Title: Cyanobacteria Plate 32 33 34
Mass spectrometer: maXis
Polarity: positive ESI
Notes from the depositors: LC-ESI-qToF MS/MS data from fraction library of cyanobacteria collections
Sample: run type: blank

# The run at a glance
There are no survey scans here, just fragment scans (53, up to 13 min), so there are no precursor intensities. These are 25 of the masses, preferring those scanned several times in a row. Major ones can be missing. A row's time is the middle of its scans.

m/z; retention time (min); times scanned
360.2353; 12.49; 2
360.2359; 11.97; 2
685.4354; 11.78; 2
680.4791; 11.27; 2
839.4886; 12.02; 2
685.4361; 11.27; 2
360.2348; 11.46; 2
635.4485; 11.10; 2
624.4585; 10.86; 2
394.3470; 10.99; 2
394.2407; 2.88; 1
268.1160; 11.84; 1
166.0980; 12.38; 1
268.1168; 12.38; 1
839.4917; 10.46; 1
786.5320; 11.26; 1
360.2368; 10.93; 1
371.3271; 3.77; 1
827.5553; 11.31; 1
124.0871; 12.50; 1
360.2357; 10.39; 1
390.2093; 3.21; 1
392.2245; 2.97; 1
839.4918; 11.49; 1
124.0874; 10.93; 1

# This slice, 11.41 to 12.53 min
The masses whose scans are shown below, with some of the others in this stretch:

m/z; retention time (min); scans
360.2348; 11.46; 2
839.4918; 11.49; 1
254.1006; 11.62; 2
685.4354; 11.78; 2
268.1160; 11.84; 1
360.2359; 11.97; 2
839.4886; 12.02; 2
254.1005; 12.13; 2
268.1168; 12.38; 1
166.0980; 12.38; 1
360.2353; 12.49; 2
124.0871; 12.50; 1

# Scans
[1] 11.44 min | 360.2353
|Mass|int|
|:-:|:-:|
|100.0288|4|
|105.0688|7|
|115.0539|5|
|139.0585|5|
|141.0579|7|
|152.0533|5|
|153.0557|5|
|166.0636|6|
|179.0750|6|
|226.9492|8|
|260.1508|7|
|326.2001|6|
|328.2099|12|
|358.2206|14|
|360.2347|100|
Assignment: Likely formula C22H33NOS ([M+H]+, ion C22H34NOS+).

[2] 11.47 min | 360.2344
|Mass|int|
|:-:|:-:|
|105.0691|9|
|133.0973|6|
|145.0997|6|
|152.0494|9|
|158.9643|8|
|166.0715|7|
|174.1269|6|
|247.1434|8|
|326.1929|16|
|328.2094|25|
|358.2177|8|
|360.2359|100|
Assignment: [M+H]+ of C22H33NOS; a weak lead is Curacin D, C=CCC(CCC=CC=CCCC=CC1CSC(C2CC2C)=N1)OC or something close to it.
Annotated peaks: 105.0691: C8H9+ | 152.0494: C11H6N+ | 174.1269: C12H16N+ loss of C10H18OS | 326.1929: C21H28NS+ | 328.2094: C21H30NS+ loss of CH4O | 360.2359: C22H34NOS+ precursor

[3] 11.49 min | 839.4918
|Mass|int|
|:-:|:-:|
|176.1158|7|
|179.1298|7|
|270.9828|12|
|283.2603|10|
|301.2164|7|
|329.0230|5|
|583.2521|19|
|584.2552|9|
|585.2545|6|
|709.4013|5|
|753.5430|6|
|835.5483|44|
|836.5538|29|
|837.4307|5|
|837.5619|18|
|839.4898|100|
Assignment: Best ion formula, uncertain: C46H72NaO12+.

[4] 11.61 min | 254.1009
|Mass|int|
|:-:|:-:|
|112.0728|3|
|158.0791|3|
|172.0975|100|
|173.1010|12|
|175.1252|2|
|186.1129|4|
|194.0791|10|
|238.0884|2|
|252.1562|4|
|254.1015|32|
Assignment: Likely formula C10H17NO5 ([M+Na]+, ion C10H17NNaO5+).
Annotated peaks: 172.0975: C8H14NO3+ loss of C2H3NaO2 | 186.1129: C9H16NO3+ loss of CHNaO2 | 194.0791: C8H13NNaO3+ loss of C2H4O2 | 254.1015: C10H17NNaO5+ precursor
Ranked candidates for C10H17NO5 [M+Na]+: 0.42 2-[acetyl(2-acetyloxyethyl)amino]ethyl acetate, CC(=O)OCCN(CCOC(C)=O)C(C)=O | 0.04 (2-acetamido-3-acetyloxybutyl) acetate, CC(=O)NC(COC(C)=O)C(C)OC(C)=O | 0.03 CC(=O)OCC(COC(C)=O)N(C)C(C)=O (in silico) | 0.51 not listed

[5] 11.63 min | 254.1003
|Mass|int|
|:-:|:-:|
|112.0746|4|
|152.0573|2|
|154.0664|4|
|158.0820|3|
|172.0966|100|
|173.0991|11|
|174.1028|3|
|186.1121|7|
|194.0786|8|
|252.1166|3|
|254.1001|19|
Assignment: Likely formula C10H17NO5 ([M+Na]+, ion C10H17NNaO5+).
Annotated peaks: 172.0966: C8H14NO3+ loss of C2H3NaO2 | 186.1121: C9H16NO3+ loss of CHNaO2 | 194.0786: C8H13NNaO3+ loss of C2H4O2 | 254.1001: C10H17NNaO5+ precursor
Ranked candidates for C10H17NO5 [M+Na]+: 0.42 2-[acetyl(2-acetyloxyethyl)amino]ethyl acetate, CC(=O)OCCN(CCOC(C)=O)C(C)=O | 0.04 (2-acetamido-3-acetyloxybutyl) acetate, CC(=O)NC(COC(C)=O)C(C)OC(C)=O | 0.03 CC(=O)OCC(COC(C)=O)N(C)C(C)=O (in silico) | 0.51 not listed

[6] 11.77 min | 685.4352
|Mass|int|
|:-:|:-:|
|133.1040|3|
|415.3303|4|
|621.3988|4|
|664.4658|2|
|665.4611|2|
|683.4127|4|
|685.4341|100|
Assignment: Best ion formula, uncertain: C42H63NaO4P+. Another ion of the same compound would help confirm this.

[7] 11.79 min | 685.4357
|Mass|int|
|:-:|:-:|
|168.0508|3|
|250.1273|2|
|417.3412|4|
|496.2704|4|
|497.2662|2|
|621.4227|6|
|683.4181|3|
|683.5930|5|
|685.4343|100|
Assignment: Best ion formula, uncertain: C42H63NaO4P+. Another ion of the same compound would help confirm this.

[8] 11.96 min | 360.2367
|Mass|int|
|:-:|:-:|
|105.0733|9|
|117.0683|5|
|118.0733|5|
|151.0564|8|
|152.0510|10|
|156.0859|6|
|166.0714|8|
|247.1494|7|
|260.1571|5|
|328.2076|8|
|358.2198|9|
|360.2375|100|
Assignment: Best ion formula, uncertain: C22H34NOS+. This scan alone may not settle the call.

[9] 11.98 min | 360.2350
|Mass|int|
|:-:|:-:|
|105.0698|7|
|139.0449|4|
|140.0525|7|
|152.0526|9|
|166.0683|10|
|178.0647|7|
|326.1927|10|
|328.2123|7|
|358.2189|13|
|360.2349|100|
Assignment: Best ion formula, uncertain: C22H34NOS+.
Annotated peaks: 105.0698: C8H9+ | 139.0449: C7H9NS+• | 140.0525: C7H10NS+ | 152.0526: C8H10NS+ | 166.0683: C9H12NS+ loss of C13H22O | 326.1927: C21H28NS+ | 360.2349: C22H34NOS+ precursor
Ranked candidates for C22H33NOS [M+H]+: 0.19 Curacin D, C=CCC(CCC=CC=CCCC=CC1CSC(C2CC2C)=N1)OC | 0.06 C=CCC(CCC(C)=CC=CCCC=CC1CSC(C2CC2)=N1)OC | 0.04 CC12CCC(O)CC1CCC1C2CCC2(C)C(c3cscn3)CCC12 | 0.71 not listed

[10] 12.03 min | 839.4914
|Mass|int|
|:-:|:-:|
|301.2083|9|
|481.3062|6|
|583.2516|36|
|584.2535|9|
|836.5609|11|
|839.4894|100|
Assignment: Ion formula C46H72NaO12+; adduct and structure open.
Annotated peaks: 481.3062: C32H42NaO2+ | 583.2516: C30H40NaO10+ | 839.4894: C46H72NaO12+ precursor

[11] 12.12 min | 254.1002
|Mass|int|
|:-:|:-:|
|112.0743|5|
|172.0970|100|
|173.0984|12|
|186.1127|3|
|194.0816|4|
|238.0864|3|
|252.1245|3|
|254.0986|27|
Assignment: Likely formula C10H17NO5 ([M+Na]+, ion C10H17NNaO5+).
Annotated peaks: 112.0743: C4H11NNaO+ loss of C6H6O4 | 172.0970: C8H14NO3+ loss of C2H3NaO2 | 254.0986: C10H17NNaO5+ precursor
Ranked candidates for C10H17NO5 [M+Na]+: 0.42 2-[acetyl(2-acetyloxyethyl)amino]ethyl acetate, CC(=O)OCCN(CCOC(C)=O)C(C)=O | 0.04 (2-acetamido-3-acetyloxybutyl) acetate, CC(=O)NC(COC(C)=O)C(C)OC(C)=O | 0.03 CC(=O)OCC(COC(C)=O)N(C)C(C)=O (in silico) | 0.51 not listed

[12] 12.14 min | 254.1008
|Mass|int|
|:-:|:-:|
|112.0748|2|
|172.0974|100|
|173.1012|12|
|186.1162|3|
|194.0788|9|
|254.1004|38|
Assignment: Likely formula C10H17NO5 ([M+Na]+, ion C10H17NNaO5+). Likely class: Carboxylic acids and derivatives.
Annotated peaks: 172.0974: C8H14NO3+ loss of C2H3NaO2 | 194.0788: C8H13NNaO3+ loss of C2H4O2 | 254.1004: C10H17NNaO5+ precursor
Ranked candidates for C10H17NO5 [M+Na]+: 0.42 2-[acetyl(2-acetyloxyethyl)amino]ethyl acetate, CC(=O)OCCN(CCOC(C)=O)C(C)=O | 0.04 (2-acetamido-3-acetyloxybutyl) acetate, CC(=O)NC(COC(C)=O)C(C)OC(C)=O | 0.03 CC(=O)OCC(COC(C)=O)N(C)C(C)=O (in silico) | 0.51 not listed

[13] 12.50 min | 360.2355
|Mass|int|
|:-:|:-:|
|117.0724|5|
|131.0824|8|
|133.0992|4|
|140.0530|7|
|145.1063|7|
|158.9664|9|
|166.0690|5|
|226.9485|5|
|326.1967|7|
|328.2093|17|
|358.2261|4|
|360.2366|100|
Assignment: Likely formula C22H33NOS ([M+H]+, ion C22H34NOS+).

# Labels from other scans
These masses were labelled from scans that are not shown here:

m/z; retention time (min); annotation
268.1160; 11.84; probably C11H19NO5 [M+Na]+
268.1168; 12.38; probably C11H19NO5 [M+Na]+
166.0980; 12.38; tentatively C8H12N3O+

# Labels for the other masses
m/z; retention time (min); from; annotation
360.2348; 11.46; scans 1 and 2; tentatively Curacin D or an isomer, C22H33NOS [M+H]+
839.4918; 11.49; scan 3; tentatively C46H72NaO12+
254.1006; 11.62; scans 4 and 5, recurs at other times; probably C10H17NO5 [M+Na]+ (perhaps background, or a peak's tail)
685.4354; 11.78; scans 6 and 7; tentatively C42H63NaO4P+
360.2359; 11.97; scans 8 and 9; tentatively C22H34NOS+
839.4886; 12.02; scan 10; C46H72NaO12+
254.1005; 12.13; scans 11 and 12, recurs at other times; probably C10H17NO5 [M+Na]+ (perhaps background, or a peak's tail)
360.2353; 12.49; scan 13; probably C22H33NOS [M+H]+
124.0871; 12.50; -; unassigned